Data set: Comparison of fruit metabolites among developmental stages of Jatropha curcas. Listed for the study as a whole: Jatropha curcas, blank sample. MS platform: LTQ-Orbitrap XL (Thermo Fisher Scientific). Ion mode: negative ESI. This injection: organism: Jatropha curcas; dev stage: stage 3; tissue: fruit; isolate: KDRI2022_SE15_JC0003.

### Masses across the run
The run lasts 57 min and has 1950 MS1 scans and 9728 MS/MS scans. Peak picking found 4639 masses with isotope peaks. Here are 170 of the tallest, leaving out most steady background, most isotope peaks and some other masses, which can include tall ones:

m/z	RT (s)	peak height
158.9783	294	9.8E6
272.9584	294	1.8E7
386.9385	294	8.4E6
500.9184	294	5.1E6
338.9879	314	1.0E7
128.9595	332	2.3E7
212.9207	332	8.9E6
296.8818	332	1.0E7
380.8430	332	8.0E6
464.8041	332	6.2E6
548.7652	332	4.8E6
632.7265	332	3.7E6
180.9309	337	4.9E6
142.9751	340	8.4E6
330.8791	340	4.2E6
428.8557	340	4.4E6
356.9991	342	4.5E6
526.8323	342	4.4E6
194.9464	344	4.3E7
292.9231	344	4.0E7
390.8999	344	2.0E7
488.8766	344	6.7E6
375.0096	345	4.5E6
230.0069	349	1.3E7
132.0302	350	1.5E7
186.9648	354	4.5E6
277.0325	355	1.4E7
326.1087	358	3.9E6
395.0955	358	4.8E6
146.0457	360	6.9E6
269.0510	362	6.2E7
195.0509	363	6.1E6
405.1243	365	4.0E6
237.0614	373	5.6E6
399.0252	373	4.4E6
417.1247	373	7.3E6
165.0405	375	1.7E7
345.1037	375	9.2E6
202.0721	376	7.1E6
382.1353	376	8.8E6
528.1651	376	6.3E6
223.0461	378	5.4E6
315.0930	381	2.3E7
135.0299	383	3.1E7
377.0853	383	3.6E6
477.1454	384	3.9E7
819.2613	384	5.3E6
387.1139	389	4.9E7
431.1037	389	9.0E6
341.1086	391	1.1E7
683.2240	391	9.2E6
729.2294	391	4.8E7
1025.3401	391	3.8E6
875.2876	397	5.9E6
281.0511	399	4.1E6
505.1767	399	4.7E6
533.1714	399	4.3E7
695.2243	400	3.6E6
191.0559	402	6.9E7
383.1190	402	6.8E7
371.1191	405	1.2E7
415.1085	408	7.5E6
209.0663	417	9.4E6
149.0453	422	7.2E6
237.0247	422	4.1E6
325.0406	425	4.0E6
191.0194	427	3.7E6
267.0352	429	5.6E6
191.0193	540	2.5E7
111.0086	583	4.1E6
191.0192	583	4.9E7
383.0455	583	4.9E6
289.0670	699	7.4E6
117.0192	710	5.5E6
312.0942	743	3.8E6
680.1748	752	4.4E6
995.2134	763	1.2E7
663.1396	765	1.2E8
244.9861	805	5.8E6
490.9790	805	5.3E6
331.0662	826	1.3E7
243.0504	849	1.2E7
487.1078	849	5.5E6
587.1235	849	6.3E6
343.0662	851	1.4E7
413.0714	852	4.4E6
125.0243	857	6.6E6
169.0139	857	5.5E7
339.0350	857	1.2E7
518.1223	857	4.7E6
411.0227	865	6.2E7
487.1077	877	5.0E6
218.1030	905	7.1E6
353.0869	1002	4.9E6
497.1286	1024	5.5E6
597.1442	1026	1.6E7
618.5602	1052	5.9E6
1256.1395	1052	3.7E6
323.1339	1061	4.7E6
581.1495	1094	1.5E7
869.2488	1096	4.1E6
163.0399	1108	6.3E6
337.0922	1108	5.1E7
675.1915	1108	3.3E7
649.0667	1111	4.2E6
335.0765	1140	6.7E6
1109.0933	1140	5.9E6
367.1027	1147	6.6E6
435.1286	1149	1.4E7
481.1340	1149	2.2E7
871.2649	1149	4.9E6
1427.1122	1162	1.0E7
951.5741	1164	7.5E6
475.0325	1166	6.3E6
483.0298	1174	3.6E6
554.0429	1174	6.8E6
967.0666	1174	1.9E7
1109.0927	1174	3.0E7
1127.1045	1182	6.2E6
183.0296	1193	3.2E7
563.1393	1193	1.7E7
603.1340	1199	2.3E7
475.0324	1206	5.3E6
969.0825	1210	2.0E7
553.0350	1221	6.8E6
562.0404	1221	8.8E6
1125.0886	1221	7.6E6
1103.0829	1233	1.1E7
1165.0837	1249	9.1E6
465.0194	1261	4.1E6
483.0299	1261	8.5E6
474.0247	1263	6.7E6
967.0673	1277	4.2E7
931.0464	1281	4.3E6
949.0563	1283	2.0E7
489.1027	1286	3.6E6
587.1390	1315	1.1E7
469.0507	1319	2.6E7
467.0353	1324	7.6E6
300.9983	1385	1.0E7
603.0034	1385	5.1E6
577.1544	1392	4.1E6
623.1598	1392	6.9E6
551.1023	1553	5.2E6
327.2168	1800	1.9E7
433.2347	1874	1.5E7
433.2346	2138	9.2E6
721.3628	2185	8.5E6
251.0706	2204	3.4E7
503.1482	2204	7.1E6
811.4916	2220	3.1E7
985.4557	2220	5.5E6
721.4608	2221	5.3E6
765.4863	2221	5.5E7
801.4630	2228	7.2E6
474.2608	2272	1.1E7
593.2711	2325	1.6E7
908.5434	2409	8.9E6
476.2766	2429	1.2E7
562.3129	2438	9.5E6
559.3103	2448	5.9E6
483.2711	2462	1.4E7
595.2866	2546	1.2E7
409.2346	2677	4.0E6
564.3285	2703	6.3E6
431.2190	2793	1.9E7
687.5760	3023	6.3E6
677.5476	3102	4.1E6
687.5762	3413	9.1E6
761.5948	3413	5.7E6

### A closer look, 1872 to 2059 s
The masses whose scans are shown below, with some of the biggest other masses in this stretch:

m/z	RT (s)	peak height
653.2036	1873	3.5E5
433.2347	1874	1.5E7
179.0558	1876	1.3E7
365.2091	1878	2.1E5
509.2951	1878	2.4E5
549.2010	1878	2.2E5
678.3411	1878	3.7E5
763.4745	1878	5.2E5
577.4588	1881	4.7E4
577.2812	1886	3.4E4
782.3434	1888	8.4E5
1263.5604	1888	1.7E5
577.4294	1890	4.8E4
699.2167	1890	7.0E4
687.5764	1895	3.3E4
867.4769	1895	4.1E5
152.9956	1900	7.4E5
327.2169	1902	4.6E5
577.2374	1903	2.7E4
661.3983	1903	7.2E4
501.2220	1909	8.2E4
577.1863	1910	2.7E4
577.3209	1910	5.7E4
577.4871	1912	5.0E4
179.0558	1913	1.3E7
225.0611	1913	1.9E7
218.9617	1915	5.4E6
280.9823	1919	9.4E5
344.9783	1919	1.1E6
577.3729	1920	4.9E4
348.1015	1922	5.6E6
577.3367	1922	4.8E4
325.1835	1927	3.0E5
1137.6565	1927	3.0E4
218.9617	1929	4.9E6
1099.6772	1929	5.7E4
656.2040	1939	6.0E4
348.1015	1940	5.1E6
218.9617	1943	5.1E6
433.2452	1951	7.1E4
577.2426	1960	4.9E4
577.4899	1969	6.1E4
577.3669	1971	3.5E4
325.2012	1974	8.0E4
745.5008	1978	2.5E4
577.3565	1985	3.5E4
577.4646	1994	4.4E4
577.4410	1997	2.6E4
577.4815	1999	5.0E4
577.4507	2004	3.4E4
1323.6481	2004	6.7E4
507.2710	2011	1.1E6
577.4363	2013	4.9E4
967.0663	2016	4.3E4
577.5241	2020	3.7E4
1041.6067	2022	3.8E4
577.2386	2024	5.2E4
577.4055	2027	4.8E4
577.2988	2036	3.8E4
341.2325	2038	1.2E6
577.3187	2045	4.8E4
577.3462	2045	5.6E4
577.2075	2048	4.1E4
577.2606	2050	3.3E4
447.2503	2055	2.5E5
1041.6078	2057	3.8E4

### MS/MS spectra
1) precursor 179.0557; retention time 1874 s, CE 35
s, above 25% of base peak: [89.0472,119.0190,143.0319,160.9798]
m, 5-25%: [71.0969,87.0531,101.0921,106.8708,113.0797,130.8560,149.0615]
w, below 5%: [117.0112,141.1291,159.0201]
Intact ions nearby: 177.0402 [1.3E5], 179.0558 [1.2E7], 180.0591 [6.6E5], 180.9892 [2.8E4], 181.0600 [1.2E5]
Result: Ion formula probably C6H11O6-. This scan alone may not settle the call. Much of the strong signal is not assigned to this ion.

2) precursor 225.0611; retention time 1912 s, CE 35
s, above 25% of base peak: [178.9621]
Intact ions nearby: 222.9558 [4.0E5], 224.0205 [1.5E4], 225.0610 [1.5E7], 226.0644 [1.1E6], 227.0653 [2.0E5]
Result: Ion formula probably C7H13O8-. Much of the strong signal is not assigned to this ion.

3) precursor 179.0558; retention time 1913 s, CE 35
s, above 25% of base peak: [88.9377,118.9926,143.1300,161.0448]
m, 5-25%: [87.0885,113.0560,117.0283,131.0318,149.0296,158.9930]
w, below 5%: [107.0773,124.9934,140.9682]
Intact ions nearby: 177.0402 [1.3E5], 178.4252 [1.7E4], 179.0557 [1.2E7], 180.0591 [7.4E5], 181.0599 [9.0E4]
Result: Ion formula probably C6H11O6-. Much of the strong signal is not assigned to this ion.

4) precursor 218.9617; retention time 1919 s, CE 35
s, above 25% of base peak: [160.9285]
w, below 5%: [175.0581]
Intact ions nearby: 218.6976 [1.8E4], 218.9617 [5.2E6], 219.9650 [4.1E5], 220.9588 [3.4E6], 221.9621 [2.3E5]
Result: Ion formula probably C8H5Cl2O3-. This scan alone may not settle the call. Much of the strong signal is not assigned to this ion.

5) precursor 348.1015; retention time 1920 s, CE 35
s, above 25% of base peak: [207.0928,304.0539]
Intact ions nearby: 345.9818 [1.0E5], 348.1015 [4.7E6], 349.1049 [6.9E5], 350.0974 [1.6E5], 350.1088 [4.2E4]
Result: [M-H]- of C16H19N3O4S; a weak lead is Ampicillin, CC1(C)SC2C(NC(=O)C(N)c3ccccc3)C(=O)N2C1C(=O)O or something close to it. This scan alone may not settle the call.
Peak assignments:
207.0928: C14H11N2- (C2H7NO4S lost)

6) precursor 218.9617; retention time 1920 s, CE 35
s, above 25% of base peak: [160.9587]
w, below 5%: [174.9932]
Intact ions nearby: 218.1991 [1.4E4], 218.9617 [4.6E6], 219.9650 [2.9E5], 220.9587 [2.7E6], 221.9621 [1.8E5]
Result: Composition C8H5Cl2O3-; not identified further. Much of the strong signal is not assigned to this ion.

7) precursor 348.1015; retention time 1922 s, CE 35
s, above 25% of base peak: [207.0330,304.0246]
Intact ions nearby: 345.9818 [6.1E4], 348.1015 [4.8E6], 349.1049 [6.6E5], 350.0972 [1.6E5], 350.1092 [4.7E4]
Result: [M-H]- of C16H19N3O4S; a weak lead is Ampicillin, CC1(C)SC2C(NC(=O)C(N)c3ccccc3)C(=O)N2C1C(=O)O or something close to it. This scan alone may not settle the call.

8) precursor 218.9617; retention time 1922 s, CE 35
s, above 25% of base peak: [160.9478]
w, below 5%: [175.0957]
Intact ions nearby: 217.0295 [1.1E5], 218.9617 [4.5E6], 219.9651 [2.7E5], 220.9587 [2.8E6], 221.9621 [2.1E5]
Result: Ion formula probably C8H5Cl2O3-. Much of the strong signal is not assigned to this ion.

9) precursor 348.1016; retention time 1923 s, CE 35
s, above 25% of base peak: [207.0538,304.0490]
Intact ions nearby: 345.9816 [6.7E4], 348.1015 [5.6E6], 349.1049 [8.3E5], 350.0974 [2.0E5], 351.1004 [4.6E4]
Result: [M-H]- of C16H19N3O4S; a weak lead is Ampicillin, CC1(C)SC2C(NC(=O)C(N)c3ccccc3)C(=O)N2C1C(=O)O or something close to it. This scan alone may not settle the call.

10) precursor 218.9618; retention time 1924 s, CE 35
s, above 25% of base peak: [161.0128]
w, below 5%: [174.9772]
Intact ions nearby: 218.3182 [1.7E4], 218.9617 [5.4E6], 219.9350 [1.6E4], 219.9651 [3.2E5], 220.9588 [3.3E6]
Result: Ion formula probably C8H5Cl2O3-. This scan alone may not settle the call. Much of the strong signal is not assigned to this ion.

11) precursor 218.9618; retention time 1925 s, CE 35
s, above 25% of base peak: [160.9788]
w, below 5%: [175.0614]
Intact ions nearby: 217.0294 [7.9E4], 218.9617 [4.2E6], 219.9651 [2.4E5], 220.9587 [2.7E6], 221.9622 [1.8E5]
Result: Ion formula probably C8H5Cl2O3-. Much of the strong signal is not assigned to this ion.

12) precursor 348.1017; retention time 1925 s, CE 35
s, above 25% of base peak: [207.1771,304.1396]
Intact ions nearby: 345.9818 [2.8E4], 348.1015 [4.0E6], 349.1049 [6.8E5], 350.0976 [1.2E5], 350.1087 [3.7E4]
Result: Ion formula probably C16H18N3O4S-. This scan alone may not settle the call. Much of the strong signal is not assigned to this ion.

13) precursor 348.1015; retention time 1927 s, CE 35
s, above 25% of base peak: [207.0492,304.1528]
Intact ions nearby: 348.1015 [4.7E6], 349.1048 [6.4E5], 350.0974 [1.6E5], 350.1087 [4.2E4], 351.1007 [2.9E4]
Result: [M-H]- of C16H19N3O4S; a weak lead is Ampicillin, CC1(C)SC2C(NC(=O)C(N)c3ccccc3)C(=O)N2C1C(=O)O or something close to it. This scan alone may not settle the call.
Peak assignments:
207.0492: C11H11O2S- (C5H7N3O2 lost)

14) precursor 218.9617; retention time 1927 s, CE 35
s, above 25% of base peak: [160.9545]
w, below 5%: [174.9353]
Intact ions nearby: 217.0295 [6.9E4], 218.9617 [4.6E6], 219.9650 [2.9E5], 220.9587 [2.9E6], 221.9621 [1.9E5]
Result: Ion formula probably C8H5Cl2O3-. Much of the strong signal is not assigned to this ion.

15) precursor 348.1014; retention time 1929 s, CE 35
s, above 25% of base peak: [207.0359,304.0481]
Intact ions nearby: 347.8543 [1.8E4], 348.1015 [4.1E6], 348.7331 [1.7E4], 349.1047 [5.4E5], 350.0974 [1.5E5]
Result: [M-H]- of C16H19N3O4S; a weak lead is Ampicillin, CC1(C)SC2C(NC(=O)C(N)c3ccccc3)C(=O)N2C1C(=O)O or something close to it. This scan alone may not settle the call.

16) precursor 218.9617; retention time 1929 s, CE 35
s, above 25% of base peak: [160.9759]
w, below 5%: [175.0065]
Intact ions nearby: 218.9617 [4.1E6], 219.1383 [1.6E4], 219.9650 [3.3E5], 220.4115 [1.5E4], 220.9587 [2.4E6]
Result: Ion formula probably C8H5Cl2O3-. Much of the strong signal is not assigned to this ion.

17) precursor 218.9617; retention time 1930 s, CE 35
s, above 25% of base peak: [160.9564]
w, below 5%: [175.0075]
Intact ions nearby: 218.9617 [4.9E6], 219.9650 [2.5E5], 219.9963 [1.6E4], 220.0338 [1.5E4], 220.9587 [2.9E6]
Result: Composition C8H5Cl2O3-; not identified further.
Peak assignments:
160.9564: C6H3Cl2O- (C2H2O2 lost)

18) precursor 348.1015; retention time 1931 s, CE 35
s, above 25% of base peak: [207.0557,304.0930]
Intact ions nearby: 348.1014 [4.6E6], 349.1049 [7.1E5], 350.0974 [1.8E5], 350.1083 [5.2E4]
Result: Likely Ampicillin, CC1(C)SC2C(NC(=O)C(N)c3ccccc3)C(=O)N2C1C(=O)O or a close isomer (C16H19N3O4S, [M-H]-).
Candidates for C16H19N3O4S [M-H]-, with the chance of each:
Ampicillin, CC1(C)SC2C(NC(=O)C(N)c3ccccc3)C(=O)N2C1C(=O)O (0.28)
Penicillin T, CC1(C)SC2C(NC(=O)Cc3ccc(N)cc3)C(=O)N2C1C(=O)O (0.04)
other (0.68)
Peak assignments:
207.0557: C13H7N2O-

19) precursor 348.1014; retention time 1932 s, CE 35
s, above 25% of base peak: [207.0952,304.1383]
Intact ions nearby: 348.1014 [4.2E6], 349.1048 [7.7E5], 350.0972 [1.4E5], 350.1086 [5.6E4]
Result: [M-H]- of C16H19N3O4S; a weak lead is Ampicillin, CC1(C)SC2C(NC(=O)C(N)c3ccccc3)C(=O)N2C1C(=O)O or something close to it. This scan alone may not settle the call.
Peak assignments:
207.0952: C11H15N2S- (C5H3NO4 lost)

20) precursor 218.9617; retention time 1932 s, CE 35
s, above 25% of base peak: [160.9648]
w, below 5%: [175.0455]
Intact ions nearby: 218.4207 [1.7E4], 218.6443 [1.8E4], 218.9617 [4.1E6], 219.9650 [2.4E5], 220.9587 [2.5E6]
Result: Ion formula probably C8H5Cl2O3-. Much of the strong signal is not assigned to this ion.

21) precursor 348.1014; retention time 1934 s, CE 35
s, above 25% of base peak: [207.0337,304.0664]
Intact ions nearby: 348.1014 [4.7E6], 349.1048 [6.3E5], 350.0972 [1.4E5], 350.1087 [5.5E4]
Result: [M-H]- of C16H19N3O4S; a weak lead is Ampicillin, CC1(C)SC2C(NC(=O)C(N)c3ccccc3)C(=O)N2C1C(=O)O or something close to it. This scan alone may not settle the call.
Peak assignments:
304.0664: C15H14NO4S- (CH4N2 lost)

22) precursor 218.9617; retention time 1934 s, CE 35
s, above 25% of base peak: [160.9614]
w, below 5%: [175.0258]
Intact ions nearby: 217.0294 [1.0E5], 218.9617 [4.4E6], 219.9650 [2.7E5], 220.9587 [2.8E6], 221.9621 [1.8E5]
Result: Composition C8H5Cl2O3-; not identified further. Much of the strong signal is not assigned to this ion.

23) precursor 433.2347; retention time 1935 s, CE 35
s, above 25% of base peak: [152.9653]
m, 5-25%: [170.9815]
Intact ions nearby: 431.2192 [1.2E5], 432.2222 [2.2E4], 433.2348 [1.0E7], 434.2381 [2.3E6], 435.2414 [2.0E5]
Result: Ion formula probably C21H38O7P-. This scan alone may not settle the call. Much of the strong signal is not assigned to this ion.

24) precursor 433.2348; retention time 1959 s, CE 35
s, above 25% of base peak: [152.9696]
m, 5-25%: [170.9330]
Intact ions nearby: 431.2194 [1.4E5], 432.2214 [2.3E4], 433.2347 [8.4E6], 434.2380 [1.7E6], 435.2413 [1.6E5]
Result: Ion formula probably C21H38O7P-. This scan alone may not settle the call. Much of the strong signal is not assigned to this ion.

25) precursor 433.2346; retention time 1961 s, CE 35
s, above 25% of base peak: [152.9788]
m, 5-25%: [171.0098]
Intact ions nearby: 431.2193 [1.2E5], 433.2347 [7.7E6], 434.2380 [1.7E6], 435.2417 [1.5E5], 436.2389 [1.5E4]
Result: Ion formula probably C21H38O7P-. This scan alone may not settle the call. Much of the strong signal is not assigned to this ion.

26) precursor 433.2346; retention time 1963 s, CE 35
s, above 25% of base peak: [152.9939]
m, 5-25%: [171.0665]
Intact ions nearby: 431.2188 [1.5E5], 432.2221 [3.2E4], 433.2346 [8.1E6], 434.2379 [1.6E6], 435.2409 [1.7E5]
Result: Ion formula probably C21H38O7P-. Much of the strong signal is not assigned to this ion.

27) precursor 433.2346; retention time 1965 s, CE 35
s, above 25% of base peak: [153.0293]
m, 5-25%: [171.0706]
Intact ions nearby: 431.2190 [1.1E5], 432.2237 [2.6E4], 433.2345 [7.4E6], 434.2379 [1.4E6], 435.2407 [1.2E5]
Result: Ion formula probably C21H38O7P-. This scan alone may not settle the call. Much of the strong signal is not assigned to this ion.

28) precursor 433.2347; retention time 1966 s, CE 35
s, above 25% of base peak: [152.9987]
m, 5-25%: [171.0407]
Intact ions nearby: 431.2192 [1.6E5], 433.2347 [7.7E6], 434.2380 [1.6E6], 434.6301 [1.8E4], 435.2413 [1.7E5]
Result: Ion formula probably C21H38O7P-. This scan alone may not settle the call. Much of the strong signal is not assigned to this ion.

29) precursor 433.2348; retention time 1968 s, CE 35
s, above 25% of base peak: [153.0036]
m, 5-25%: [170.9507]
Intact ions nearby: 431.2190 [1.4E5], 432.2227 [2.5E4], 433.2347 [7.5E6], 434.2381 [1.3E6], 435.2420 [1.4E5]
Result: Ion formula probably C21H38O7P-. This scan alone may not settle the call.

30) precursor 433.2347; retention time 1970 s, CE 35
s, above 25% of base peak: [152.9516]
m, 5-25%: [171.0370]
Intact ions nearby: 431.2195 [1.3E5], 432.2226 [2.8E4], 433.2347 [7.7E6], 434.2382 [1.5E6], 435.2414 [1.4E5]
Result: Ion formula probably C21H38O7P-. This scan alone may not settle the call. Much of the strong signal is not assigned to this ion.

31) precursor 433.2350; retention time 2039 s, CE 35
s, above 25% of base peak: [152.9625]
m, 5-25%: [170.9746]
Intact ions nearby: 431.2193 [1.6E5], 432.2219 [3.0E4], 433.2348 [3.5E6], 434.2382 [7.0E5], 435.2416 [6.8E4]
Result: Ion formula probably C21H38O7P-. This scan alone may not settle the call. Much of the strong signal is not assigned to this ion.

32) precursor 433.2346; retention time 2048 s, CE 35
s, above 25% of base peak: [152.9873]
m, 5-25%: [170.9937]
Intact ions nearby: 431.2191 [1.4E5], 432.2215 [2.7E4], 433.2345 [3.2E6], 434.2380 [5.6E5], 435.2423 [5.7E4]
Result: Ion formula probably C21H38O7P-. This scan alone may not settle the call. Much of the strong signal is not assigned to this ion.

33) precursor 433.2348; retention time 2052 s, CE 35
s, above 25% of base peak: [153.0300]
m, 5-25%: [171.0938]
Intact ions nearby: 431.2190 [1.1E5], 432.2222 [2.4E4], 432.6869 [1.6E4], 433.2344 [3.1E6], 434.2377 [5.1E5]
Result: Ion formula probably C21H38O7P-. This scan alone may not settle the call. Much of the strong signal is not assigned to this ion.

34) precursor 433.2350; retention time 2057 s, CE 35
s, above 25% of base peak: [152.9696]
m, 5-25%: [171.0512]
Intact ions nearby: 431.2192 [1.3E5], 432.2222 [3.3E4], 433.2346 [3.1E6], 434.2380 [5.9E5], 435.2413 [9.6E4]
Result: Ion formula probably C21H38O7P-. This scan alone may not settle the call. Much of the strong signal is not assigned to this ion.

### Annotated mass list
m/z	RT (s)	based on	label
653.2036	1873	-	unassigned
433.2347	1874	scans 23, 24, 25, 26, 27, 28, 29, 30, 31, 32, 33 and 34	tentatively C21H38O7P- (the spectrum may be mixed)
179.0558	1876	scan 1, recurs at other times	tentatively C6H11O6- (the spectrum may be mixed) (perhaps background, or a peak's tail)
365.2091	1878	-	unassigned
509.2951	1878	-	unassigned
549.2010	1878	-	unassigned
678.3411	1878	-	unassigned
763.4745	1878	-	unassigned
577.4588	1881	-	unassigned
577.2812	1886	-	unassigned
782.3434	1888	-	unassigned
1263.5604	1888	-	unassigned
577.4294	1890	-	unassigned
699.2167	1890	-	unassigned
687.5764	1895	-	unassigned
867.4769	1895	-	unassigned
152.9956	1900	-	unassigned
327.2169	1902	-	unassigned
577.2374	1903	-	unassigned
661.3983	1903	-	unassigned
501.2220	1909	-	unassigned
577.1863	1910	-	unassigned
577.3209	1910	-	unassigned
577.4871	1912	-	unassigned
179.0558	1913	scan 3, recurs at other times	tentatively C6H11O6- (the spectrum may be mixed) (perhaps background, or a peak's tail)
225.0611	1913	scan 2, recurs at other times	tentatively C7H13O8- (the spectrum may be mixed) (perhaps background, or a peak's tail)
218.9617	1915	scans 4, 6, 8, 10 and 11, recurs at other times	tentatively C8H5Cl2O3- (the spectrum may be mixed) (perhaps background, or a peak's tail)
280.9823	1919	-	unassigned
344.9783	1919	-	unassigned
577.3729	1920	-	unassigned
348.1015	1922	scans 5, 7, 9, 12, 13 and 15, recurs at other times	tentatively Ampicillin or an isomer, C16H19N3O4S [M-H]- (perhaps background, or a peak's tail)
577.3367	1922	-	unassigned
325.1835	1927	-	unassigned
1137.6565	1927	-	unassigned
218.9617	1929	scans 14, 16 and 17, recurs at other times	tentatively C8H5Cl2O3- (the spectrum may be mixed) (perhaps background, or a peak's tail)
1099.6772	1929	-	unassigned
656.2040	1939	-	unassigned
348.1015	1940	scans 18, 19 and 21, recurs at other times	likely Ampicillin or an isomer, C16H19N3O4S [M-H]- (perhaps background, or a peak's tail)
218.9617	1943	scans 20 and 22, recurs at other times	tentatively C8H5Cl2O3- (the spectrum may be mixed) (perhaps background, or a peak's tail)
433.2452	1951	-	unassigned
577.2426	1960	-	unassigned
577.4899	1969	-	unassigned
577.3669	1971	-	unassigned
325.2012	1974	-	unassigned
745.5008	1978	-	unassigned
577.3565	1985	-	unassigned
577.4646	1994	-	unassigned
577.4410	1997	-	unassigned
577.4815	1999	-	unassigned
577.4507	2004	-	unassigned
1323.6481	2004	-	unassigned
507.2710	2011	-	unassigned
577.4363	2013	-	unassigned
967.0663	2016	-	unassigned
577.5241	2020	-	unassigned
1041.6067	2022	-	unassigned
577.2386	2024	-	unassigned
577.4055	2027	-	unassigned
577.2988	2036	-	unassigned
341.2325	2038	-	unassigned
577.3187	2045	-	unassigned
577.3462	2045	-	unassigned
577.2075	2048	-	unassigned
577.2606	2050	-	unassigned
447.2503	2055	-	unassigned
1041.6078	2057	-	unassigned